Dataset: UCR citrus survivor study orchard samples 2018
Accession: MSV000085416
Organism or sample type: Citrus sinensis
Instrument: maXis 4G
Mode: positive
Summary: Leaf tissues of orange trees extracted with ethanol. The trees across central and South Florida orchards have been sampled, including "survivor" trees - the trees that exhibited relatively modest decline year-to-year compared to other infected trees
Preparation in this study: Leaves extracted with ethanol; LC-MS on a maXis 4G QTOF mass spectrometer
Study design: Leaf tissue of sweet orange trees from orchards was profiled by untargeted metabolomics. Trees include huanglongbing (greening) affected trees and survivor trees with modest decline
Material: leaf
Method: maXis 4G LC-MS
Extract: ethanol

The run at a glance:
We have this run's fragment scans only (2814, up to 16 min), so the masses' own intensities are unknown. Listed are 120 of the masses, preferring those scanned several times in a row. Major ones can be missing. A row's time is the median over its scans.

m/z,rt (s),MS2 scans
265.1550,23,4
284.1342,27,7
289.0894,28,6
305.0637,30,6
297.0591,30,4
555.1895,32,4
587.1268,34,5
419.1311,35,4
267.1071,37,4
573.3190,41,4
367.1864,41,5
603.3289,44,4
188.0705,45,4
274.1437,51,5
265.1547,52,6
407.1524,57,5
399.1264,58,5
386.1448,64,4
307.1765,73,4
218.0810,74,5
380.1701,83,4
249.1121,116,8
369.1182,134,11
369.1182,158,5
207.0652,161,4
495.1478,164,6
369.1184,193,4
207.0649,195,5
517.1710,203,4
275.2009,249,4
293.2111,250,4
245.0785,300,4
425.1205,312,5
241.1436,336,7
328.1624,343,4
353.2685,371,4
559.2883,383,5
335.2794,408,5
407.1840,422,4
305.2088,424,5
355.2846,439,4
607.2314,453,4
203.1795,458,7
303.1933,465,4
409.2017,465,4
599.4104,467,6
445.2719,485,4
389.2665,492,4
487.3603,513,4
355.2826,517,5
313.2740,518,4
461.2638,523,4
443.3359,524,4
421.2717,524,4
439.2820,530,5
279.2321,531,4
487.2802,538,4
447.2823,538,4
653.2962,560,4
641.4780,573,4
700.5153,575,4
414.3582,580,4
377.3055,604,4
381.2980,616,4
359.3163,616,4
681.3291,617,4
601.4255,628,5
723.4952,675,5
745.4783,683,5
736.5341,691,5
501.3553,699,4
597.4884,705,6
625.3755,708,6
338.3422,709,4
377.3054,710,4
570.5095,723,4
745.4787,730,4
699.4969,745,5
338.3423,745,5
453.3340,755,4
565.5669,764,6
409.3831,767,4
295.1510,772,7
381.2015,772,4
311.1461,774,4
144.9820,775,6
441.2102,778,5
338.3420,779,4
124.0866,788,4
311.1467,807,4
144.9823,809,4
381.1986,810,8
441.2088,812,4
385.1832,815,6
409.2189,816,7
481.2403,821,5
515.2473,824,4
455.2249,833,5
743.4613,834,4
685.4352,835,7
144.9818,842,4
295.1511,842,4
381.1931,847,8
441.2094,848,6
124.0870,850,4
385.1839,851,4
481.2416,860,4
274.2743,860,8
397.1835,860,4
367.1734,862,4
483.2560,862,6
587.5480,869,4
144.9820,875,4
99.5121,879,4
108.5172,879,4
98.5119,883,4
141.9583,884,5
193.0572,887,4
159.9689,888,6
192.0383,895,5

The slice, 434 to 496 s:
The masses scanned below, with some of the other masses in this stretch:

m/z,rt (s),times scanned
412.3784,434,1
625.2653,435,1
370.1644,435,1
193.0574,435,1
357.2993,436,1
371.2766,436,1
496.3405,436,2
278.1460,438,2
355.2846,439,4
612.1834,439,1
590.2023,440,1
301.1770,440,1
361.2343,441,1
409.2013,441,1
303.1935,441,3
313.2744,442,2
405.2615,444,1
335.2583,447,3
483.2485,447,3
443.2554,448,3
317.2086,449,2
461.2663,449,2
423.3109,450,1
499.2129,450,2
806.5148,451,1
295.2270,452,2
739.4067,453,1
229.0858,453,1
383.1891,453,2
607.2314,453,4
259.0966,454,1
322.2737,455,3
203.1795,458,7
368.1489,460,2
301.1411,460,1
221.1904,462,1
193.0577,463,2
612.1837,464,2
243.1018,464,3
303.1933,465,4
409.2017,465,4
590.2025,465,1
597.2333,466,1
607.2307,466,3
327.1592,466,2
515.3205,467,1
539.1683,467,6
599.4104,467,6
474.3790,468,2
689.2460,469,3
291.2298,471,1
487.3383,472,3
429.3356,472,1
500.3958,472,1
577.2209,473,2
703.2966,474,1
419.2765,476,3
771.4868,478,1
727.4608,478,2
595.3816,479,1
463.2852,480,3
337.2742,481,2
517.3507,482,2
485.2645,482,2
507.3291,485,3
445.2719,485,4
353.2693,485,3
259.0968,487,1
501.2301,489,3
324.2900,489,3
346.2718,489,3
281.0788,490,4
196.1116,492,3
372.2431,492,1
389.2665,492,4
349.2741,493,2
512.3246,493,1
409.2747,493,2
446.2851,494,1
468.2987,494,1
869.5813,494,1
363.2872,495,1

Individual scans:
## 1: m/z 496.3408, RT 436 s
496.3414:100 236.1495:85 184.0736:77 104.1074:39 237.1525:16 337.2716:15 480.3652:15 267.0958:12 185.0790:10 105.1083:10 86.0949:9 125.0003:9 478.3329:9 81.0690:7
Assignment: lysophosphatidylcholine; LPC 16:0; C24H50NO7P; [M+H]+. The spectrum gives chain length, not branching or attachment site.
Annotated peaks: 81.0690: C6H9+ | 104.1074: C5H14NO+ | 125.0003: C2H6O4P+ | 184.0736: C5H15NO4P+ | 496.3414: C24H51NO7P+ precursor

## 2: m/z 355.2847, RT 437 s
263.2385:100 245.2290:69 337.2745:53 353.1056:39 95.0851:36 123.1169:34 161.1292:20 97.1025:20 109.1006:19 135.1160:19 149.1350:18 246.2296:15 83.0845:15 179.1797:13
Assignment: Composition C21H39O4+; not identified further. A better scan would help confirm this.

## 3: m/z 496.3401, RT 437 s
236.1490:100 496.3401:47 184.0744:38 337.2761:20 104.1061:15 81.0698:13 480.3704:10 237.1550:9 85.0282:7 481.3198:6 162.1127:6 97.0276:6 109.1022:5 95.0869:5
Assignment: Level 3: LPC 16:0 | C24H50NO7P | [M+H]+.
Annotated peaks: 81.0698: C6H9+ | 85.0282: C4H5O2+ | 97.0276: C5H5O2+ | 104.1061: C5H14NO+ | 162.1127: C7H16NO3+ | 496.3401: C24H51NO7P+ precursor

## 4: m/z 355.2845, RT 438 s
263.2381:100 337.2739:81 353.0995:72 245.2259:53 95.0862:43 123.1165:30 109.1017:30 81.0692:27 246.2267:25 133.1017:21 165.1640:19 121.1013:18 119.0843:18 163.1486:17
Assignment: Composition C21H39O4+; not identified further. Confidence 1.00. Likely class: Fatty Acyls.
Annotated peaks: 81.0692: C6H9+ | 95.0862: C7H11+ | 109.1017: C8H13+ | 121.1013: C9H13+ | 123.1165: C9H15+ | 133.1017: C10H13+ | 163.1486: C12H19+ | 165.1640: C12H21+ | 245.2259: C18H29+ | 337.2739: C21H37O3+ (H2O lost)

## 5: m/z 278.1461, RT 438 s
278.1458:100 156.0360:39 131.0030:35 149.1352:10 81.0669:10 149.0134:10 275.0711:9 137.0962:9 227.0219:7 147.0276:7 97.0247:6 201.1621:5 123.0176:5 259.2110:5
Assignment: Fragments with one fitting formula: 137.0962 C9H13O+. Formula: undetermined. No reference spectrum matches.

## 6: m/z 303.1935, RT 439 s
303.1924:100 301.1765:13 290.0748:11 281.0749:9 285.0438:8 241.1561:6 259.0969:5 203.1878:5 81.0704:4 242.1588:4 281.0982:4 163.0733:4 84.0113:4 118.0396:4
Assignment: Ion formula probably C17H28NaO3+. A better scan would help confirm this.

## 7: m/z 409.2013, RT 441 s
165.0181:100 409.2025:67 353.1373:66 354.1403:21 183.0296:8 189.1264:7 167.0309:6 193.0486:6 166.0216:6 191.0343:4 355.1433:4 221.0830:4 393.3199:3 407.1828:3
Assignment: C25H29O5+; most likely C25H28O5 as [M+H]+. No structure assigned. Confidence 0.94. Likely class: Flavonoids.
Annotated peaks: 165.0181: C8H5O4+ | 189.1264: C13H17O+ | 191.0343: C10H7O4+ | 193.0486: C10H9O4+ | 353.1373: C21H21O5+ (C4H8 lost) | 409.2025: C25H29O5+ precursor
Chance of each structure for C25H28O5 [M+H]+: CC(C)=CCc1cc(C2COc3cc(O)c(CC=C(C)C)c(O)c3C2=O)ccc1O 0.15 | Euchrenone a16, CC(C)=CCc1c(O)cc(O)c2c1OC(c1ccc3c(c1)CCC(C)(C)O3)CC2=O 0.07 | Euchrestaflavanone A, CC(C)=CCc1cc(C2CC(=O)c3c(O)cc(O)c(CC=C(C)C)c3O2)ccc1O 0.07 | something else 0.71

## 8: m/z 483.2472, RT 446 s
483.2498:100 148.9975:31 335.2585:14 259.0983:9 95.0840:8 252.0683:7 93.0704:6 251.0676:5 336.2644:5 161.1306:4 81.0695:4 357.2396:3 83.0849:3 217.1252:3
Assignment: [M+Na]+ of C23H41O7P; a weak lead is CCC=CCC=CCC=CCCCCCCCC(=O)OCC(O)COP(=O)(O)OCC or something close to it. Confidence 0.51. Likely class: Glycerophospholipids. A better scan would help confirm this.
Annotated peaks: 81.0695: C6H9+ | 83.0849: C6H11+ | 93.0704: C7H9+ | 148.9975: C2H7NaO4P+ | 335.2585: C21H35O3+ | 483.2498: C23H41NaO7P+ precursor
Chance of each structure for C23H41O7P [M+Na]+: CCC=CCC=CCC=CCCCCCCCC(=O)OCC(O)COP(=O)(O)OCC 0.35 | something else 0.65

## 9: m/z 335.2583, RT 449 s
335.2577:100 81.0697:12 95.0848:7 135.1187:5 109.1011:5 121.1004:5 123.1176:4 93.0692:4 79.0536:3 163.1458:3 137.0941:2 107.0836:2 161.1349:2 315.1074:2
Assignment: Composition C21H35O3+; not identified further. Confidence 0.96.
Annotated peaks: 79.0536: C6H7+ | 81.0697: C6H9+ | 93.0692: C7H9+ | 95.0848: C7H11+ | 109.1011: C8H13+ | 121.1004: C9H13+ | 335.2577: C21H35O3+ precursor
Chance of each structure for C21H34O3 [M+H]+: C=C1CCC2C(CCC3C(C)(C(=O)OC)CCCC23C)C1CCO 0.14 | COC(=O)C1(C)CCCC2(C)C3CCC4(C)CCOC4C3CCC12 0.09 | COC(=O)C1(C)CCCC2(C)C3CCC(C)(O)C(C)C=C3CCC12 0.08 | something else 0.69

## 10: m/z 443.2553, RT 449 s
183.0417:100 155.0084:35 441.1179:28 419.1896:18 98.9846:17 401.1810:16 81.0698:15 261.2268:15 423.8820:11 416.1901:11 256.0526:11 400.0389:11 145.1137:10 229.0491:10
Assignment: Ion formula probably C23H40O6P+. This ion alone may not settle the call.

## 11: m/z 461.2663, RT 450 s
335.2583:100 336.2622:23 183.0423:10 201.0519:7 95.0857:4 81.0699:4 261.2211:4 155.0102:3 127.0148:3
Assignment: Elutes with scan 8, and together they fit one molecule, C23H41O7P, as [M+Na]+ there and [M+H]+ here. So this ion is probably C23H42O7P+.
Annotated peaks: 81.0699: C6H9+ | 95.0857: C7H11+ | 183.0423: C5H12O5P+ | 201.0519: C5H14O6P+ | 335.2583: C21H35O3+
Chance of each structure for C23H41O7P [M+H]+: CCC=CCC=CCC=CCCCCCCCC(=O)OCC(O)COP(=O)(O)OCC 0.44 | CCC=CCC=CCC=CCCCCCCCC(=O)OC(CO)COP(=O)(O)OCC (in silico) 0.04 | something else 0.52

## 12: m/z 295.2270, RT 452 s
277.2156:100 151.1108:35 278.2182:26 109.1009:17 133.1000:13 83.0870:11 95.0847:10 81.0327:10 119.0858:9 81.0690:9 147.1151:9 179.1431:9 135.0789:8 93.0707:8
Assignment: Composition C18H31O3+; not identified further. Confidence 1.00.
Annotated peaks: 81.0327: C5H5O+ | 81.0690: C6H9+ | 93.0707: C7H9+ | 95.0847: C7H11+ | 109.1009: C8H13+ | 119.0858: C9H11+ | 133.1000: C10H13+ | 151.1108: C10H15O+ | 179.1431: C12H19O+ | 277.2156: C18H29O2+ (H2O lost)

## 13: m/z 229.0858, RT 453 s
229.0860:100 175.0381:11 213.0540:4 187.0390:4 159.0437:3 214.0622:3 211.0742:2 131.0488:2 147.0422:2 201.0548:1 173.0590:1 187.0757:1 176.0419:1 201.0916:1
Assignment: Composition C14H13O3+; not identified further. Confidence 1.00.
Annotated peaks: 131.0488: C9H7O+ (C5H6O2 lost) | 159.0437: C10H7O2+ (C4H6O lost) | 173.0590: C11H9O2+ (C3H4O lost) | 175.0381: C10H7O3+ (C4H6 lost) | 187.0390: C11H7O3+ (C3H6 lost) | 187.0757: C12H11O2+ (C2H2O lost) | 201.0548: C12H9O3+ (C2H4 lost) | 201.0916: C13H13O2+ (CO lost) | 211.0742: C14H11O2+ (H2O lost) | 213.0540: C13H9O3+ (CH4 lost) | 214.0622: C13H10O3+• | 229.0860: C14H13O3+ precursor

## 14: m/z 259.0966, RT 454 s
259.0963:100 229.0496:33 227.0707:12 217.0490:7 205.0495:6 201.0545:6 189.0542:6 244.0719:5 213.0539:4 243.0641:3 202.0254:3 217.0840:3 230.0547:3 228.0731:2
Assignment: Composition C15H15O4+; not identified further. Confidence 1.00. Likely class: Coumarins and derivatives.
Annotated peaks: 189.0542: C11H9O3+ (C4H6O lost) | 201.0545: C12H9O3+ (C3H6O lost) | 205.0495: C11H9O4+ (C4H6 lost) | 213.0539: C13H9O3+ (C2H6O lost) | 217.0490: C12H9O4+ (C3H6 lost) | 227.0707: C14H11O3+ (CH4O lost) | 229.0496: C13H9O4+ (C2H6 lost) | 243.0641: C14H11O4+ (CH4 lost) | 244.0719: C14H12O4+• | 259.0963: C15H15O4+ precursor

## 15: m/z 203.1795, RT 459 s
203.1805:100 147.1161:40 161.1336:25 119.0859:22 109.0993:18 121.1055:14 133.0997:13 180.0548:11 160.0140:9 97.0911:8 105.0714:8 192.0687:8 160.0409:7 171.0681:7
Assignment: Composition C15H23+; not identified further.

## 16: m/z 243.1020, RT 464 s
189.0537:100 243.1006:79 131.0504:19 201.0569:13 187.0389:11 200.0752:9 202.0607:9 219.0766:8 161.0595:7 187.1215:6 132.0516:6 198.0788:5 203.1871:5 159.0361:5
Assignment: Composition C15H15O3+; not identified further. Confidence 0.97. Likely class: Coumarins and derivatives.
Annotated peaks: 161.0595: C10H9O2+ (C5H6O lost) | 187.0389: C11H7O3+ (C4H8 lost) | 189.0537: C11H9O3+ (C4H6 lost) | 243.1006: C15H15O3+ precursor

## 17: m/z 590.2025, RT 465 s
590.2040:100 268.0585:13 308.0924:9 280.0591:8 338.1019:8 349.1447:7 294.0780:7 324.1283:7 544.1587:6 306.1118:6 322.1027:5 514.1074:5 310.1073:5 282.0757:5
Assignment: Losses from the precursor: C2H6O to 544.1587. Formula: undetermined. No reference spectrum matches.

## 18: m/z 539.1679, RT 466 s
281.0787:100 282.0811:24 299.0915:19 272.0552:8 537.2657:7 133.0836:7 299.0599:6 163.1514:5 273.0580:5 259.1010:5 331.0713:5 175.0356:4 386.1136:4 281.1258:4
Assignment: Composition C30H28NaO8+; not identified further. Confidence 0.97.
Annotated peaks: 175.0356: C8H8NaO3+ | 273.0580: C9H14NaO8+ | 281.0787: C15H14NaO4+ | 299.0915: C17H15O5+ | 331.0713: C22H12NaO2+

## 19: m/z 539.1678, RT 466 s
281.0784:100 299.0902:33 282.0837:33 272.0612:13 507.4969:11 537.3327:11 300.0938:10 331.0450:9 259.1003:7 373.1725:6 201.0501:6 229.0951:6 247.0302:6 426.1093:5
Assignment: Composition C30H28NaO8+; not identified further. Confidence 0.99.
Annotated peaks: 281.0784: C15H14NaO4+ | 299.0902: C17H15O5+ | 331.0450: C16H11O8+

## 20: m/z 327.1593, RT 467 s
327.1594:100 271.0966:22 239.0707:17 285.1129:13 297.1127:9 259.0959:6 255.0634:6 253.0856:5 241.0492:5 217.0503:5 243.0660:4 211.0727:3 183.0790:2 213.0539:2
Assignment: C20H23O4+; most likely C20H22O4 as [M+H]+. No structure assigned. Confidence 0.99.
Annotated peaks: 213.0539: C13H9O3+ | 239.0707: C15H11O3+ (C5H12O lost) | 241.0492: C14H9O4+ (C6H14 lost) | 253.0856: C16H13O3+ (C4H10O lost) | 259.0959: C15H15O4+ (C5H8 lost) | 271.0966: C16H15O4+ (C4H8 lost) | 297.1127: C18H17O4+ (C2H6 lost) | 327.1594: C20H23O4+ precursor
Chance of each structure for C20H22O4 [M+H]+: Dentatin, C=CC(C)(C)c1c2c(c(OC)c3ccc(=O)oc13)C=CC(C)(C)O2 0.29 | C=CC(C)(C)c1c(OC)c2c(c3ccc(=O)oc13)OC(C)(C)C=C2 0.17 | something else 0.54

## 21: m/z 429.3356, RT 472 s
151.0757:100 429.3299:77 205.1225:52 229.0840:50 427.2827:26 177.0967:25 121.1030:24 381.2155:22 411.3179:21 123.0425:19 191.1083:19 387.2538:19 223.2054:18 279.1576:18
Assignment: Fragments with one fitting formula: 151.0757 C9H11O2+. Formula: undetermined. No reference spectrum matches.

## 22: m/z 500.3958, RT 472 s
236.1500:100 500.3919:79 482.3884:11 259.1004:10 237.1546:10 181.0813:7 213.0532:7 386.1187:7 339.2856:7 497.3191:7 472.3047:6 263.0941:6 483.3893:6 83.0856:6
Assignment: Ion formula probably C28H54NO6+. A better scan would help confirm this.

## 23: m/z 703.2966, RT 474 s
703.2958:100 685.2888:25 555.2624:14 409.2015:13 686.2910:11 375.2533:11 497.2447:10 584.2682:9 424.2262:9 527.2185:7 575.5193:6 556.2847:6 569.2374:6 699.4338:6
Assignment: Formula candidates: C40H44N2NaO8+ 0.49. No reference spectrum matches.

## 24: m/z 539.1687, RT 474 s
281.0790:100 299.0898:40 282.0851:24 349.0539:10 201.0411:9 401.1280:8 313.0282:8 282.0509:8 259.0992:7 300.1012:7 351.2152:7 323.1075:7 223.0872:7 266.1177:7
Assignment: Composition C30H28NaO8+; not identified further. Confidence 0.93.
Annotated peaks: 281.0790: C15H14NaO4+ | 299.0898: C17H15O5+ | 323.1075: C23H15O2+

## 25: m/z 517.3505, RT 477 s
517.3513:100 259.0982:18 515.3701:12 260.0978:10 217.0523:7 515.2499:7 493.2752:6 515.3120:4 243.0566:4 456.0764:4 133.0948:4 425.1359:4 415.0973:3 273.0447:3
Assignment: Ion formula probably C31H49O6+. A better scan would help confirm this.

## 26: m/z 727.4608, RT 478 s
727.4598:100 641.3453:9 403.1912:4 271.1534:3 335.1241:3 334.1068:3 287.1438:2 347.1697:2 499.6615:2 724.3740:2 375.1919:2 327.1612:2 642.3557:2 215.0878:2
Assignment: Ion formula probably C39H67O12+. A better scan would help confirm this.

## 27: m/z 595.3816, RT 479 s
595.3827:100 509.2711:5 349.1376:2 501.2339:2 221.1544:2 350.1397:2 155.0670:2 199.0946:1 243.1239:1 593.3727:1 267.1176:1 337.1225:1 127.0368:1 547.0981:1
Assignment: Ion formula probably C31H56NaO9+.

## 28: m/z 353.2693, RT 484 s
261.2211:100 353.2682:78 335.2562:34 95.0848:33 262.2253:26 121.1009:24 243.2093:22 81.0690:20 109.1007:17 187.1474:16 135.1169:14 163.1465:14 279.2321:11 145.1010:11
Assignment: C21H37O4+; most likely C21H36O4 as [M+H]+. No structure assigned. Confidence 0.99. Likely class: Fatty Acyls.
Annotated peaks: 81.0690: C6H9+ | 95.0848: C7H11+ | 109.1007: C8H13+ | 121.1009: C9H13+ | 135.1169: C10H15+ | 145.1010: C11H13+ | 187.1474: C14H19+ | 243.2093: C18H27+ | 261.2211: C18H29O+ (C3H8O3 lost) | 279.2321: C18H31O2+ (C3H6O2 lost) | 335.2562: C21H35O3+ (H2O lost) | 353.2682: C21H37O4+ precursor

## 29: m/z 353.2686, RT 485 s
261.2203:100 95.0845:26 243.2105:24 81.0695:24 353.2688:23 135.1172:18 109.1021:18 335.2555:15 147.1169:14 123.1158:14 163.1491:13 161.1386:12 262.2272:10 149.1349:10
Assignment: Tentatively the lipid MG 18:3 (C21H36O4, [M+H]+). A better scan would help confirm this. Confidence 0.54.
Annotated peaks: 81.0695: C6H9+ | 95.0845: C7H11+ | 123.1158: C9H15+ | 135.1172: C10H15+ | 147.1169: C11H15+ | 243.2105: C18H27+ | 261.2203: C18H29O+ (C3H8O3 lost) | 353.2688: C21H37O4+ precursor

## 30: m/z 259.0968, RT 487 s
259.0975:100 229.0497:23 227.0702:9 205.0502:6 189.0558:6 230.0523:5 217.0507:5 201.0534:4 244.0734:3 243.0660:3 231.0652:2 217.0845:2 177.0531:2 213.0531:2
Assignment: C15H15O4+; most likely C15H14O4 as [M+H]+. No structure assigned. Confidence 0.91.
Annotated peaks: 201.0534: C12H9O3+ (C3H6O lost) | 227.0702: C14H11O3+ (CH4O lost) | 229.0497: C13H9O4+ (C2H6 lost) | 231.0652: C13H11O4+ (C2H4 lost) | 244.0734: C14H12O4+• | 259.0975: C15H15O4+ precursor
Chance of each structure for C15H14O4 [M+H]+: Xanthoxyletin, COc1c2c(cc3oc(=O)ccc13)OC(C)(C)C=C2 0.24 | 5-Methoxyseselin, COc1cc2c(c3oc(=O)ccc13)C=CC(C)(C)O2 0.07 | something else 0.69

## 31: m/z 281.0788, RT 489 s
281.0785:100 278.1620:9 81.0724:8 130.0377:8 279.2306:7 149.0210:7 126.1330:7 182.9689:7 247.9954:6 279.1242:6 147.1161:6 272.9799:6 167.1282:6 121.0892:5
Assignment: Ion formula probably C15H14NaO4+. A better scan would help confirm this.

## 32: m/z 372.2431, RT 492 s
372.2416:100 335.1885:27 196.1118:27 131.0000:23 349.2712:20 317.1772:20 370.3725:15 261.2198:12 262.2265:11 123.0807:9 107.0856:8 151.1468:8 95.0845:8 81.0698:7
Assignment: Fragments with one fitting formula: 123.0807 C8H11O+, 107.0856 C8H11+, 81.0698 C6H9+. Formula: undetermined. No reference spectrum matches.

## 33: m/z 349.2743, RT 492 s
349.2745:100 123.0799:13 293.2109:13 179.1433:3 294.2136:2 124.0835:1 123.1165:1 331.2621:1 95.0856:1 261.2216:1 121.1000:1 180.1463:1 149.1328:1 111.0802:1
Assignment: Composition C22H37O3+; not identified further. Confidence 0.99.
Annotated peaks: 95.0856: C7H11+ | 111.0802: C7H11O+ | 121.1000: C9H13+ | 123.0799: C8H11O+ | 123.1165: C9H15+ | 149.1328: C11H17+ | 179.1433: C12H19O+ | 261.2216: C18H29O+ (C4H8O2 lost) | 293.2109: C18H29O3+ (C4H8 lost) | 331.2621: C22H35O2+ (H2O lost) | 349.2745: C22H37O3+ precursor

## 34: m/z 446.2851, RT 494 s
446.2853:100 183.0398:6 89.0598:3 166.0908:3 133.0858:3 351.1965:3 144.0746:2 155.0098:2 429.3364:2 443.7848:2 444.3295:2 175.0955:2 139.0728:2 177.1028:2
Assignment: Fragments with one fitting formula: 133.0858 C6H13O3+, 89.0598 C4H9O2+. Often a marker: 133.0858 (polyethylene glycol unit), 89.0598 (polyethylene glycol unit); isomers are possible. Formula: undetermined. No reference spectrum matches.

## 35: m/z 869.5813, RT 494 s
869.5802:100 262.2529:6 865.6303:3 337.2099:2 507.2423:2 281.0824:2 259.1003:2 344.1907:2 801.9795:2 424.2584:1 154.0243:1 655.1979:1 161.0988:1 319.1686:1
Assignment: Formula: undetermined. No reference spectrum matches.

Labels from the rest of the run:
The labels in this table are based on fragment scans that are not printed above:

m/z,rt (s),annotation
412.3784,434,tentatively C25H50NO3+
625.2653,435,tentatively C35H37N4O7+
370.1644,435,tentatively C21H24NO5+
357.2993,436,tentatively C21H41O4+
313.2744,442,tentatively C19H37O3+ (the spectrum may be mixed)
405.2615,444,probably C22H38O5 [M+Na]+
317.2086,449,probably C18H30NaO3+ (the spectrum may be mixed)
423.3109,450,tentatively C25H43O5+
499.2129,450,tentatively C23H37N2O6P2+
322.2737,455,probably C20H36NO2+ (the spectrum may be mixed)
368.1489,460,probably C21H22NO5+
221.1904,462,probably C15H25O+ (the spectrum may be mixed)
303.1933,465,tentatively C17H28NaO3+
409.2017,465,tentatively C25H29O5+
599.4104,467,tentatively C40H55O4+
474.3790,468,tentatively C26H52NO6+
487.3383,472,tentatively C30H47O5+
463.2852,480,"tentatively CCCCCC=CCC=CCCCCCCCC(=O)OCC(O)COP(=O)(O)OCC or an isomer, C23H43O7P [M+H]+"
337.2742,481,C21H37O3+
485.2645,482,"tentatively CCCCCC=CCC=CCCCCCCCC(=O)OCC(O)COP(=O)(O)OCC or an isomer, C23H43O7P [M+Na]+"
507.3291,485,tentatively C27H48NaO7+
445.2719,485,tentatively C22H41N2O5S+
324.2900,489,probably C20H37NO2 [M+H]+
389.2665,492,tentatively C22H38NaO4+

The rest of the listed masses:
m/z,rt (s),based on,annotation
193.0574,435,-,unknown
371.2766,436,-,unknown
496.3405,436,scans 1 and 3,"LPC 16:0, C24H50NO7P [M+H]+"
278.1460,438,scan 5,unknown
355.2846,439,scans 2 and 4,probably C21H39O4+
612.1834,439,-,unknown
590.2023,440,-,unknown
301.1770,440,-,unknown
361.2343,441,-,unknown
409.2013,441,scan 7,probably C25H28O5 [M+H]+
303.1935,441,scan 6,tentatively C17H28NaO3+
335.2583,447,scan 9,C21H35O3+
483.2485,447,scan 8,"tentatively CCC=CCC=CCC=CCCCCCCCC(=O)OCC(O)COP(=O)(O)OCC or an isomer, C23H41O7P [M+Na]+"
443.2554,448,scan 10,tentatively C23H40O6P+
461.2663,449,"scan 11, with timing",probably [M+H]+ of the molecule that gives 483.2485 (tentatively CCC=CCC=CCC=CCCCCCCCC(=O)OCC(O)COP(=O)(O)OCC or an isomer)
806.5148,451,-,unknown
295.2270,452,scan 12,C18H31O3+
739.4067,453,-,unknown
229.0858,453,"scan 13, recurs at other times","C14H13O3+ (perhaps background, or a peak's tail)"
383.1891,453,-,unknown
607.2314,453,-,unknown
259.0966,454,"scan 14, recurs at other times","C15H15O4+ (perhaps background, or a peak's tail)"
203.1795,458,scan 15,probably C15H23+
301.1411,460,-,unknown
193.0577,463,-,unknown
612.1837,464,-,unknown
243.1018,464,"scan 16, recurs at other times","C15H15O3+ (perhaps background, or a peak's tail)"
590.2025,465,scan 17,unknown
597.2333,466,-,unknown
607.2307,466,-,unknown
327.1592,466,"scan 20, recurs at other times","probably C20H22O4 [M+H]+ (perhaps background, or a peak's tail)"
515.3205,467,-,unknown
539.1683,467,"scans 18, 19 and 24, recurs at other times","C30H28NaO8+ (perhaps background, or a peak's tail)"
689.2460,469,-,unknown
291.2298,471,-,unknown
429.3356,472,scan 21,unknown
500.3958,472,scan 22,tentatively C28H54NO6+
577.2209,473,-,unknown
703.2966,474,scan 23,unknown
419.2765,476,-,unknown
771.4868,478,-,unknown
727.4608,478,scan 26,tentatively C39H67O12+
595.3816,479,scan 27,tentatively C31H56NaO9+
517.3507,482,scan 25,tentatively C31H49O6+
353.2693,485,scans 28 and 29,"tentatively MG 18:3, C21H36O4 [M+H]+"
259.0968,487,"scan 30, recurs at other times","probably C15H14O4 [M+H]+ (perhaps background, or a peak's tail)"
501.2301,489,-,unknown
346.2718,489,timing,probably [M+Na]+ of the molecule that gives 324.2900 (C20H37NO2)
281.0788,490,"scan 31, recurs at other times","tentatively C15H14NaO4+ (perhaps background, or a peak's tail)"
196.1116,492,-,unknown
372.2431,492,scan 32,unknown
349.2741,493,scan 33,C22H37O3+
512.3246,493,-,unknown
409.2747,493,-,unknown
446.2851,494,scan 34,unknown
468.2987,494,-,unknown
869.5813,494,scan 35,unknown
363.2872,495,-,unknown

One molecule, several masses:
- At 447 s, 2 masses probably come from one molecule, tentatively CCC=CCC=CCC=CCCCCCCCC(=O)OCC(O)COP(=O)(O)OCC or an isomer (C23H41O7P): 483.2485 [M+Na]+ and 461.2663 [M+H]+.
- At 489 s, 2 masses probably come from one molecule, C20H37NO2: 324.2900 [M+H]+ and 346.2718 [M+Na]+.